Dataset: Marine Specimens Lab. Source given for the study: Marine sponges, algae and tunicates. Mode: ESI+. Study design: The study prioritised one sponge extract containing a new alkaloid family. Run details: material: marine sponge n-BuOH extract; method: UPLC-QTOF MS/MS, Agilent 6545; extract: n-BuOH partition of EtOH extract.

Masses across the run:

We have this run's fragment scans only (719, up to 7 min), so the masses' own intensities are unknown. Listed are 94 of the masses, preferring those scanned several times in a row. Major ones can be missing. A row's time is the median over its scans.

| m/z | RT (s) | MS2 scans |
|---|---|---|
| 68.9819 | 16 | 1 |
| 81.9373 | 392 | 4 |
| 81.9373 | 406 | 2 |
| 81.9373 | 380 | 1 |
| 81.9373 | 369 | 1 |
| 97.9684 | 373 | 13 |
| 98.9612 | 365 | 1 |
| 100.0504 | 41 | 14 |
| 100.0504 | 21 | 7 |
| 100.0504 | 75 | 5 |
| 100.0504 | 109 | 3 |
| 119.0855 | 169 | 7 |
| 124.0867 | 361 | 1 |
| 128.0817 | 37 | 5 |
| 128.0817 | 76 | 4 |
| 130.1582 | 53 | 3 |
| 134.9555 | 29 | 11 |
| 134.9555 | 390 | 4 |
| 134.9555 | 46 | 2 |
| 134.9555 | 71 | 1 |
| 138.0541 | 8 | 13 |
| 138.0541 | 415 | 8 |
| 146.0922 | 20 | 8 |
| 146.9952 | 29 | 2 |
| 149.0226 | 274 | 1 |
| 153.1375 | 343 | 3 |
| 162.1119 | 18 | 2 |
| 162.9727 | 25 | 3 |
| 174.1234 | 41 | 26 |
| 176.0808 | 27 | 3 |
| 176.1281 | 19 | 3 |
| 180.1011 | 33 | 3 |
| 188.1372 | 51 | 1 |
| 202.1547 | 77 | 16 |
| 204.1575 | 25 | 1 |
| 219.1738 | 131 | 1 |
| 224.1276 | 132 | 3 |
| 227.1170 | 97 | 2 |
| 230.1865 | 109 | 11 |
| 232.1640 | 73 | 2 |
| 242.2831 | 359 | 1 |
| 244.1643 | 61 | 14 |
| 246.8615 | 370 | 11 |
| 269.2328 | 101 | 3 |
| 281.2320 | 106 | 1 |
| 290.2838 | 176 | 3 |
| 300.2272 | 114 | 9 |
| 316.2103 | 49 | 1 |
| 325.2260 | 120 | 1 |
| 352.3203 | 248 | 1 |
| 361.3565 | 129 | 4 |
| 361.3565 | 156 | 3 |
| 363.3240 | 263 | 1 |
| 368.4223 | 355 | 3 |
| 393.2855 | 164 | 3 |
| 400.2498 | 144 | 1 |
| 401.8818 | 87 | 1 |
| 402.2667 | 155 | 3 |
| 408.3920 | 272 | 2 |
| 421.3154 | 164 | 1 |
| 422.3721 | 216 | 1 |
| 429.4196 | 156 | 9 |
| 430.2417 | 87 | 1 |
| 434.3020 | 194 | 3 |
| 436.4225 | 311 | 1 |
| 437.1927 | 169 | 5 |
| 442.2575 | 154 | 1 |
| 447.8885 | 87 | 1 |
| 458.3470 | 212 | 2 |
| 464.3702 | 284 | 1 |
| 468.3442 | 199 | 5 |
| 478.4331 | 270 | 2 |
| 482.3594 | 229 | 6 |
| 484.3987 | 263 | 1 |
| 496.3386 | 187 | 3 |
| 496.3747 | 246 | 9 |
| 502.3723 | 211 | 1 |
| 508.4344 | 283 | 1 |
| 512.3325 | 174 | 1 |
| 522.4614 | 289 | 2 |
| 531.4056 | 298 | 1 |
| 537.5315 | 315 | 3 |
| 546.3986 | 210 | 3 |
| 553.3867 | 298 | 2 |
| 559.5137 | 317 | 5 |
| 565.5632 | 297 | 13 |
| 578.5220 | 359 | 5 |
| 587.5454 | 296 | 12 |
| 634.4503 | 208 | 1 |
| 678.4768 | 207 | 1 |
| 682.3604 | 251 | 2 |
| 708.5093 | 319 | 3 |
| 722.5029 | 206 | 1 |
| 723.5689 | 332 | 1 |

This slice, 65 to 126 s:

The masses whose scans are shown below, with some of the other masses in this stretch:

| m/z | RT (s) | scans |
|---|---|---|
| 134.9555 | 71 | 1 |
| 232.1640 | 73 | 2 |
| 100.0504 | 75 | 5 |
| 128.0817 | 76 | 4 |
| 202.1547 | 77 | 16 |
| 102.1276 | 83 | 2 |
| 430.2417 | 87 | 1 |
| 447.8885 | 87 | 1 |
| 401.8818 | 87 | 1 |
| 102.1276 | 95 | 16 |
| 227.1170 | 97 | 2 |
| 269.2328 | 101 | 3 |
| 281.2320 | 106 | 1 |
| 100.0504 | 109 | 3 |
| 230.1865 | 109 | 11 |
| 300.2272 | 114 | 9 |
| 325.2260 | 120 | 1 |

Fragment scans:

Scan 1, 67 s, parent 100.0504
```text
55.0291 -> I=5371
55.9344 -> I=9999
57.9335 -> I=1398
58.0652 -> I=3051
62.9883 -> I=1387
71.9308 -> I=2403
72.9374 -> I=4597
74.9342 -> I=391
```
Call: Tentative composition C3H6N3O+. Possibly formed in the source. Much of the strong signal is not assigned to this ion.

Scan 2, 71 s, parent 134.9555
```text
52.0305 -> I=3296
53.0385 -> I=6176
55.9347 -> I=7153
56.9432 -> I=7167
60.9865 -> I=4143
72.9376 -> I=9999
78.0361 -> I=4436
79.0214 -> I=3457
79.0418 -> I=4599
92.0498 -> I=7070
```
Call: Probably not a sample metabolite as such: iron adduct ion, FeC2H7OS+. Confidence 0.97.

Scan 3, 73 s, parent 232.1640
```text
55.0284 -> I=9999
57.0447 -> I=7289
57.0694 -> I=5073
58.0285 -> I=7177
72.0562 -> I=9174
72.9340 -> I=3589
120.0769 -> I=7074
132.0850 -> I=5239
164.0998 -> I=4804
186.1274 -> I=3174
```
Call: Low-mass fragments fit 58.0285 C2H4NO+, 57.0694 C4H9+, 57.0447 C2H5N2+, 55.0284 C2H3N2+. Candidate ion formulas, none certain: C10H22N3O3+, score 0.14.

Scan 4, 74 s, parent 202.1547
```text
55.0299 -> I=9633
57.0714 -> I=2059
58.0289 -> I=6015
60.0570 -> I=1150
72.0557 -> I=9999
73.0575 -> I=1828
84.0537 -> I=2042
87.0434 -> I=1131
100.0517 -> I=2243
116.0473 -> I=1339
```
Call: [M+H]+ of C9H19N3O2; best candidate, uncertain: hexyl 2-(diaminomethylideneamino)acetate, CCCCCCOC(=O)CN=C(N)N. Confidence 0.50.
Fragment ions:
- m/z 87.0434 C4H7O2+
- m/z 58.0289 C2H4NO+
- m/z 55.0299 C2H3N2+
Chance of each structure for C9H19N3O2 [M+H]+:
- hexyl 2-(diaminomethylideneamino)acetate, CCCCCCOC(=O)CN=C(N)N: 0.50
- other: 0.50

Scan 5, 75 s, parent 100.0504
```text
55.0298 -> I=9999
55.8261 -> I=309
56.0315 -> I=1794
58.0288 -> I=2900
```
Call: The ion is C3H6N3O+. Possibly formed in the source. Confidence 0.99.
Fragment ions:
- m/z 58.0288 C2H4NO+ (CH2N2 lost)
- m/z 55.0298 C2H3N2+ (CH3NO lost)

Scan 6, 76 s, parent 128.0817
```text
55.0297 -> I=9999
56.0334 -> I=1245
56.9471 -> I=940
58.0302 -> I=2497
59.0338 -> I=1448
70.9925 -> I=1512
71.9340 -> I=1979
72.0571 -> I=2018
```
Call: C5H10N3O+; most likely C5H9N3O as [M+H]+. No structure assigned. A better scan would help confirm this. Confidence 0.88.
Fragment ions:
- m/z 55.0297 C2H3N2+ (C3H7NO lost)

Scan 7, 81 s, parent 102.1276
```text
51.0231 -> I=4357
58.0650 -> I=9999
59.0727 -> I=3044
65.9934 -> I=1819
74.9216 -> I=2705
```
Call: C6H16N+; most likely C6H15N as [M+H]+. No structure assigned. Confidence 0.96.
Fragment ions:
- m/z 58.0650 C3H8N+ (C3H8 lost)

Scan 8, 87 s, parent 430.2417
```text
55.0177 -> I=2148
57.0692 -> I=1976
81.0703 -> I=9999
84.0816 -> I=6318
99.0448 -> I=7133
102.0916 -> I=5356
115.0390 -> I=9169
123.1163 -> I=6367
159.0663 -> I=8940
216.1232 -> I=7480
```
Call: Likely COC(=O)CCC(=O)OCCN1C(C)(C)CC(OC(=O)CCC(=O)OC)CC1(C)C (C21H35NO8, [M+H]+). Confidence 0.73.
Fragment ions:
- m/z 216.1232 C10H18NO4+
- m/z 159.0663 C7H11O4+ from *CCOC(=O)CCC(=O)OC
- m/z 123.1163 C9H15+
- m/z 115.0390 C5H7O3+ from *C(=O)CCC(=O)OC
- m/z 102.0916 C5H12NO+
- m/z 99.0448 C5H7O2+
- m/z 84.0816 C5H10N+ tetrahydropyridinium (piperidine type)
- m/z 81.0703 C6H9+
- m/z 57.0692 C4H9+
- m/z 55.0177 C3H3O+
Chance of each structure for C21H35NO8 [M+H]+:
- COC(=O)CCC(=O)OCCN1C(C)(C)CC(OC(=O)CCC(=O)OC)CC1(C)C: 0.73
- other: 0.27

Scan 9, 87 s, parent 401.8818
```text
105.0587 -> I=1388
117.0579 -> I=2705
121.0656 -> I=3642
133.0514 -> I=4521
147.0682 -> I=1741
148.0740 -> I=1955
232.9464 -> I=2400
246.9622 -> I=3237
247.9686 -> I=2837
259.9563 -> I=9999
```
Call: Low-mass fragments fit 121.0656 C8H9O+.

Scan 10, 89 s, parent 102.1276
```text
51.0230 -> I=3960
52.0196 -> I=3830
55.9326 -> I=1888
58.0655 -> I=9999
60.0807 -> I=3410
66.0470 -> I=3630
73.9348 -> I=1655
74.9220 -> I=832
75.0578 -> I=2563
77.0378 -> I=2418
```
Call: C6H16N+; most likely C6H15N as [M+H]+. No structure assigned.

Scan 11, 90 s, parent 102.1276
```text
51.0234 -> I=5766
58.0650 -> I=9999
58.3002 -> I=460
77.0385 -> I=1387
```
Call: C6H16N+; most likely C6H15N as [M+H]+. No structure assigned. Confidence 0.92.
Fragment ions:
- m/z 58.0650 C3H8N+ (C3H8 lost)
Chance of each structure:
- Triethylamine, CCN(CC)CC as [M+H]+: 0.40
- trimethyl(propyl)azanium, CCC[N+](C)(C)C as [M]+: 0.22
- N,N-dimethylbutylamine, CCCCN(C)C as [M+H]+: 0.05
- diethyl(dimethyl)azanium, CC[N+](C)(C)CC as [M]+: 0.04
- other: 0.29

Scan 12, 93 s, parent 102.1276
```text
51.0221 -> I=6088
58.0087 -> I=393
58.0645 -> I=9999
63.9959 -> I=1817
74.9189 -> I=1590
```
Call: C6H16N+; most likely C6H15N as [M+H]+. No structure assigned. Confidence 0.94. Class: Organonitrogen compounds.
Fragment ions:
- m/z 58.0645 C3H8N+ (C3H8 lost)
Chance of each structure for C6H15N [M+H]+:
- Triethylamine, CCN(CC)CC: 0.37
- 1,3-Dimethylbutylamine, CC(C)CC(C)N: 0.10
- N,N-dimethylbutylamine, CCCCN(C)C: 0.08
- other: 0.45

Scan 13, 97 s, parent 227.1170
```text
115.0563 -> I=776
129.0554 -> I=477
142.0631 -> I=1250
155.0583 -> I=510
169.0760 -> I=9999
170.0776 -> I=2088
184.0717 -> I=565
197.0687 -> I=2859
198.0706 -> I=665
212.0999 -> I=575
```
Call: The ion is C14H15N2O+. Confidence 0.97.
Fragment ions:
- m/z 169.0760 C11H9N2+ (C3H6O lost)

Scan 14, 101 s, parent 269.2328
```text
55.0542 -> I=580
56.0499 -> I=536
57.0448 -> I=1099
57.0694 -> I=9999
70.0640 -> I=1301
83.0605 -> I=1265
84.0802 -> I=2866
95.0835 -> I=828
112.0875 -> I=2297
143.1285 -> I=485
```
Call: Tentative composition C14H29N4O+. Confidence 0.64.
Fragment ions:
- m/z 143.1285 C6H15N4+
- m/z 112.0875 C5H10N3+
- m/z 84.0802 C5H10N+
- m/z 83.0605 C4H7N2+
- m/z 70.0640 C4H8N+
- m/z 57.0694 C4H9+
- m/z 57.0448 C2H5N2+
- m/z 56.0499 C3H6N+
- m/z 55.0542 C4H7+

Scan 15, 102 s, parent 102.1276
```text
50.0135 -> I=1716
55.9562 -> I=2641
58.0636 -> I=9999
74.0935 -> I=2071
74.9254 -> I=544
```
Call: C6H16N+; most likely C6H15N as [M+H]+. No structure assigned. Confidence 0.98. Class: Organonitrogen compounds.
Fragment ions:
- m/z 58.0636 C3H8N+ (C3H8 lost)
Chance of each structure for C6H15N [M+H]+:
- Triethylamine, CCN(CC)CC: 0.38
- hexylamine, CCCCCCN: 0.22
- Dipropylamine, CCCNCCC: 0.06
- other: 0.34

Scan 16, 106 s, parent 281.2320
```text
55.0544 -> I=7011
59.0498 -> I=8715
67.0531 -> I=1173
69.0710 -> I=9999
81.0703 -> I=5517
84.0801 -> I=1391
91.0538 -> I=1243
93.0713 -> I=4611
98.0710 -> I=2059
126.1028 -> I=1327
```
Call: Low-mass fragments fit 84.0801 C5H10N+, 81.0703 C6H9+, 69.0710 C5H9+, 59.0498 C3H7O+, 55.0544 C4H7+.

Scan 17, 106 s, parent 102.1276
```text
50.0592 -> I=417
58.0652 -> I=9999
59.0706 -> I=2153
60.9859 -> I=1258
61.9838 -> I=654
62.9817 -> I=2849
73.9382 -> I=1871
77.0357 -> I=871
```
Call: C6H16N+; most likely C6H15N as [M+H]+. No structure assigned. Confidence 0.99.
Fragment ions:
- m/z 58.0652 C3H8N+ (C3H8 lost)
Chance of each structure for C6H15N [M+H]+:
- Triethylamine, CCN(CC)CC: 0.43
- N,N-dimethylbutylamine, CCCCN(C)C: 0.06
- hexylamine, CCCCCCN: 0.06
- other: 0.45

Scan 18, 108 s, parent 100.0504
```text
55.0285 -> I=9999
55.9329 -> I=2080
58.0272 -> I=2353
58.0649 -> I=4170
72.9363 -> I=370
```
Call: C3H6N3O+; most likely C3H5N3O as [M+H]+. No structure assigned. Confidence 0.97.
Fragment ions:
- m/z 58.0272 C2H4NO+ (CH2N2 lost)
- m/z 55.0285 C2H3N2+ (CH3NO lost)

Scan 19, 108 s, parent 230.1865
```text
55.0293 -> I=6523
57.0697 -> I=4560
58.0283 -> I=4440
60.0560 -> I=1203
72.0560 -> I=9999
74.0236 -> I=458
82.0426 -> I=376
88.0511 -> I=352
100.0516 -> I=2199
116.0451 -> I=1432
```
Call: C11H24N3O2+; most likely C11H23N3O2 as [M+H]+. No structure assigned. Confidence 0.76.
Fragment ions:
- m/z 116.0451 C3H6N3O2+
- m/z 74.0236 C2H4NO2+
- m/z 58.0283 C2H4NO+
- m/z 57.0697 C4H9+
- m/z 55.0293 C2H3N2+
Chance of each structure for C11H23N3O2 [M+H]+:
- octyl 2-(diaminomethylideneamino)acetate, CCCCCCCCOC(=O)CN=C(N)N: 0.16
- other: 0.84

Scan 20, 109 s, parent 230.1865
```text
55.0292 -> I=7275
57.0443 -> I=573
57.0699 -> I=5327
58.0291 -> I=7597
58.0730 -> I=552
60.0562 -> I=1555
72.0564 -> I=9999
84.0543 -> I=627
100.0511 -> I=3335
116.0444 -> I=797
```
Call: C11H24N3O2+; most likely C11H23N3O2 as [M+H]+. No structure assigned. Confidence 0.76.
Fragment ions:
- m/z 116.0444 C3H6N3O2+
- m/z 100.0511 C3H6N3O+
- m/z 84.0543 C3H6N3+
- m/z 58.0291 C2H4NO+
- m/z 57.0699 C4H9+
- m/z 57.0443 C2H5N2+
- m/z 55.0292 C2H3N2+
Chance of each structure for C11H23N3O2 [M+H]+:
- octyl 2-(diaminomethylideneamino)acetate, CCCCCCCCOC(=O)CN=C(N)N: 0.16
- other: 0.84

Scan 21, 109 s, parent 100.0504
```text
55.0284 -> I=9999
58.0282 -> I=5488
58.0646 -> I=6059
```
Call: C3H6N3O+; most likely C3H5N3O as [M+H]+. No structure assigned. Confidence 0.97.
Fragment ions:
- m/z 58.0282 C2H4NO+ (CH2N2 lost)
- m/z 55.0284 C2H3N2+ (CH3NO lost)

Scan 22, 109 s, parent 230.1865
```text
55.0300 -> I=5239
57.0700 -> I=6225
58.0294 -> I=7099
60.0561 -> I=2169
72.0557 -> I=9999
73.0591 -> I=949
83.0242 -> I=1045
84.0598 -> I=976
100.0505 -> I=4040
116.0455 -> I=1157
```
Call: C11H24N3O2+; most likely C11H23N3O2 as [M+H]+. No structure assigned. Confidence 0.76.
Fragment ions:
- m/z 116.0455 C3H6N3O2+
- m/z 100.0505 C3H6N3O+
- m/z 83.0242 C3H3N2O+
- m/z 58.0294 C2H4NO+
- m/z 57.0700 C4H9+
- m/z 55.0300 C2H3N2+
Chance of each structure for C11H23N3O2 [M+H]+:
- octyl 2-(diaminomethylideneamino)acetate, CCCCCCCCOC(=O)CN=C(N)N: 0.16
- other: 0.84

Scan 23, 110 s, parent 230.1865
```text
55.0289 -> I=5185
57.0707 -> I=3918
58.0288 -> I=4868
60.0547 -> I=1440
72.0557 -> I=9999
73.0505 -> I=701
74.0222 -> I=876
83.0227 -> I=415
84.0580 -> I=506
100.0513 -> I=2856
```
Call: C11H24N3O2+; most likely C11H23N3O2 as [M+H]+. No structure assigned. Confidence 0.76.
Fragment ions:
- m/z 100.0513 C3H6N3O+
- m/z 83.0227 C3H3N2O+
- m/z 74.0222 C2H4NO2+
- m/z 58.0288 C2H4NO+
- m/z 57.0707 C4H9+
- m/z 55.0289 C2H3N2+
Chance of each structure for C11H23N3O2 [M+H]+:
- octyl 2-(diaminomethylideneamino)acetate, CCCCCCCCOC(=O)CN=C(N)N: 0.16
- other: 0.84

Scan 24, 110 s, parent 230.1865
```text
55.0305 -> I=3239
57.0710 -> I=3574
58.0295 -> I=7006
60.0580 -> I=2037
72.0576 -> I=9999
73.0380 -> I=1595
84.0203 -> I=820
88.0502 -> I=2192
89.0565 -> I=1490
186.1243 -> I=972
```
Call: C11H24N3O2+; most likely C11H23N3O2 as [M+H]+. No structure assigned. Confidence 0.75.
Fragment ions:
- m/z 186.1243 C8H16N3O2+ (C3H8 lost)
- m/z 58.0295 C2H4NO+
- m/z 57.0710 C4H9+
Chance of each structure for C11H23N3O2 [M+H]+:
- octyl 2-(diaminomethylideneamino)acetate, CCCCCCCCOC(=O)CN=C(N)N: 0.16
- other: 0.84

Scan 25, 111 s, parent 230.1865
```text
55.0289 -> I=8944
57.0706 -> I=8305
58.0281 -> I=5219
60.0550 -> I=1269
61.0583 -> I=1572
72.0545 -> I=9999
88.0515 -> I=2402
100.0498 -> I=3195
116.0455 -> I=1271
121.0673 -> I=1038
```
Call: C11H24N3O2+; most likely C11H23N3O2 as [M+H]+. No structure assigned. Confidence 0.76.
Fragment ions:
- m/z 116.0455 C3H6N3O2+
- m/z 100.0498 C3H6N3O+
- m/z 58.0281 C2H4NO+
- m/z 57.0706 C4H9+
- m/z 55.0289 C2H3N2+
Chance of each structure for C11H23N3O2 [M+H]+:
- octyl 2-(diaminomethylideneamino)acetate, CCCCCCCCOC(=O)CN=C(N)N: 0.16
- other: 0.84

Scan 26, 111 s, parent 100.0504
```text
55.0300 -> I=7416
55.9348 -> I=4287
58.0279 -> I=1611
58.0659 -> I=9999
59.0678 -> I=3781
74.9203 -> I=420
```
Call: C3H6N3O+; most likely C3H5N3O as [M+H]+. No structure assigned. Much of the strong signal is not assigned to this ion.

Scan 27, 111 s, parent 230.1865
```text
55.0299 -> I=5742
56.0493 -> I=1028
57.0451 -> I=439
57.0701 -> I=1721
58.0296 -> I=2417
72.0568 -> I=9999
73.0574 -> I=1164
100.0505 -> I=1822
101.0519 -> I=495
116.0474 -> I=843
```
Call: C11H24N3O2+; most likely C11H23N3O2 as [M+H]+. No structure assigned. Confidence 0.75.
Fragment ions:
- m/z 100.0505 C3H6N3O+
- m/z 58.0296 C2H4NO+
- m/z 57.0701 C4H9+
- m/z 57.0451 C2H5N2+
- m/z 56.0493 C3H6N+
- m/z 55.0299 C2H3N2+
Chance of each structure for C11H23N3O2 [M+H]+:
- octyl 2-(diaminomethylideneamino)acetate, CCCCCCCCOC(=O)CN=C(N)N: 0.16
- other: 0.84

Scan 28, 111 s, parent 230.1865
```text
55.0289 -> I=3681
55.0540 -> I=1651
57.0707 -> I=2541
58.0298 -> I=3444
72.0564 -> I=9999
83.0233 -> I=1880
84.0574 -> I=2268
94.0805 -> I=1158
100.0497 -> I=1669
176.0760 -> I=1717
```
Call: C11H24N3O2+; most likely C11H23N3O2 as [M+H]+. No structure assigned. Confidence 0.73.
Fragment ions:
- m/z 100.0497 C3H6N3O+
- m/z 83.0233 C3H3N2O+
- m/z 58.0298 C2H4NO+
- m/z 57.0707 C4H9+
- m/z 55.0540 C4H7+
- m/z 55.0289 C2H3N2+
Chance of each structure for C11H23N3O2 [M+H]+:
- octyl 2-(diaminomethylideneamino)acetate, CCCCCCCCOC(=O)CN=C(N)N: 0.15
- other: 0.85

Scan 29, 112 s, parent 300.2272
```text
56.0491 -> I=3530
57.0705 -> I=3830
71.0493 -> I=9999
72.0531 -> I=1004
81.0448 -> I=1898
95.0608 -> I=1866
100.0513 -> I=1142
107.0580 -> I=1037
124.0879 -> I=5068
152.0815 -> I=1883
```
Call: Low-mass fragments fit 95.0608 C5H7N2+, 81.0448 C4H5N2+, 57.0705 C4H9+, 56.0491 C3H6N+. Candidate ion formulas, none certain: C15H30N3O3+, score 0.31.

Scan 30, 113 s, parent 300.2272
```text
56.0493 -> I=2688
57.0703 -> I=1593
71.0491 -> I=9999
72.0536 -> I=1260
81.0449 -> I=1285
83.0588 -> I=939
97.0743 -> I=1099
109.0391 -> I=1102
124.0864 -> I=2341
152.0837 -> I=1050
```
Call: Low-mass fragments fit 81.0449 C4H5N2+, 57.0703 C4H9+, 56.0493 C3H6N+. Candidate ion formulas, none certain: C15H30N3O3+, score 0.24.

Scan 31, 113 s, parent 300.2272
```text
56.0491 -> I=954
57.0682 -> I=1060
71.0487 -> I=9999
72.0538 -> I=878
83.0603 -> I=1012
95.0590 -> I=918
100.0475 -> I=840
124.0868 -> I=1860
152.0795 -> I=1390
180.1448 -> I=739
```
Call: Low-mass fragments fit 83.0603 C4H7N2+, 56.0491 C3H6N+. Candidate ion formulas, none certain: C15H30N3O3+, score 0.11.

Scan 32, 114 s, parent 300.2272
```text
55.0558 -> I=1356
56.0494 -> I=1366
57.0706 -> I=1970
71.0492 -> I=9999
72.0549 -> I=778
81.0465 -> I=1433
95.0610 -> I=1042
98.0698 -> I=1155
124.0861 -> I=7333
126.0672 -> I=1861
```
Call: Low-mass fragments fit 95.0610 C5H7N2+, 57.0706 C4H9+, 56.0494 C3H6N+. Candidate ion formulas, none certain: C15H30N3O3+, score 0.33.

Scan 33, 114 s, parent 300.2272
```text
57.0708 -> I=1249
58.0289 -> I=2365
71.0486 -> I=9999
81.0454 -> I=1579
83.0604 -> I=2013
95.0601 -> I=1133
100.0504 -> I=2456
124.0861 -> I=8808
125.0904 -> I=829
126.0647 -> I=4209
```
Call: Low-mass fragments fit 83.0604 C4H7N2+, 81.0454 C4H5N2+, 58.0289 C2H4NO+, 57.0708 C4H9+. Candidate ion formulas, none certain: C15H30N3O3+, score 0.35.

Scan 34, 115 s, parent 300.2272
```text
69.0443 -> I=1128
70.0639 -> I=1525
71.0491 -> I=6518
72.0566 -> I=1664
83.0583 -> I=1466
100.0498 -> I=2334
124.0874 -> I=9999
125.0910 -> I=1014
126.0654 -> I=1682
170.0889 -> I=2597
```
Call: Low-mass fragments fit 70.0639 C4H8N+, 69.0443 C3H5N2+. Commonly read as 70.0639 (proline immonium), though other structures fit. Candidate ion formulas, none certain: C15H30N3O3+, score 0.23.

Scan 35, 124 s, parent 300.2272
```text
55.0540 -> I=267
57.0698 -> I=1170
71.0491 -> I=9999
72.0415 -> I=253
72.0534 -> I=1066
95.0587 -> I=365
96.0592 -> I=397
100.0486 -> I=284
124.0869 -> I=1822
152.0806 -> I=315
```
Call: Low-mass fragments fit 57.0698 C4H9+. Candidate ion formulas, none certain: C15H30N3O3+, score 0.15.

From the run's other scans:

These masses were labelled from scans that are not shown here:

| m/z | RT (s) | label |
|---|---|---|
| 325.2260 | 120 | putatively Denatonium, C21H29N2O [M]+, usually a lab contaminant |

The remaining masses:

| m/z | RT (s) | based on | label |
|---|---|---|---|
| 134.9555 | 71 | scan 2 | probably an iron adduct ion |
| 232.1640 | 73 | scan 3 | unknown |
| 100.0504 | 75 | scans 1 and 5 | tentatively C3H6N3O+ (the spectrum may be mixed) |
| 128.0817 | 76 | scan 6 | probably C5H9N3O [M+H]+ |
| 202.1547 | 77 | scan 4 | tentatively hexyl 2-(diaminomethylideneamino)acetate, C9H19N3O2 [M+H]+ |
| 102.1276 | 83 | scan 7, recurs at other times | probably C6H15N [M+H]+ (perhaps background, or a peak's tail) |
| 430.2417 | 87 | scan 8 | likely COC(=O)CCC(=O)OCCN1C(C)(C)CC(OC(=O)CCC(=O)OC)CC1(C)C, C21H35NO8 [M+H]+, usually a lab contaminant |
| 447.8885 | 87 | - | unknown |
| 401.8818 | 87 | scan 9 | unknown |
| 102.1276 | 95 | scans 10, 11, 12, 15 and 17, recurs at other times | probably C6H15N [M+H]+ (perhaps background, or a peak's tail) |
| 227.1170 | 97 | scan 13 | C14H15N2O+ |
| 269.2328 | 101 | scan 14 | tentatively C14H29N4O+ |
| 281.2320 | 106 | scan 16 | unknown |
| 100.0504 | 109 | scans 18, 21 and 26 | probably C3H5N3O [M+H]+ |
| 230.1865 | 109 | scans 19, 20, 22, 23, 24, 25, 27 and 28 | probably C11H23N3O2 [M+H]+ |
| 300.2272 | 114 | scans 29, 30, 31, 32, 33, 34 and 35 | unknown |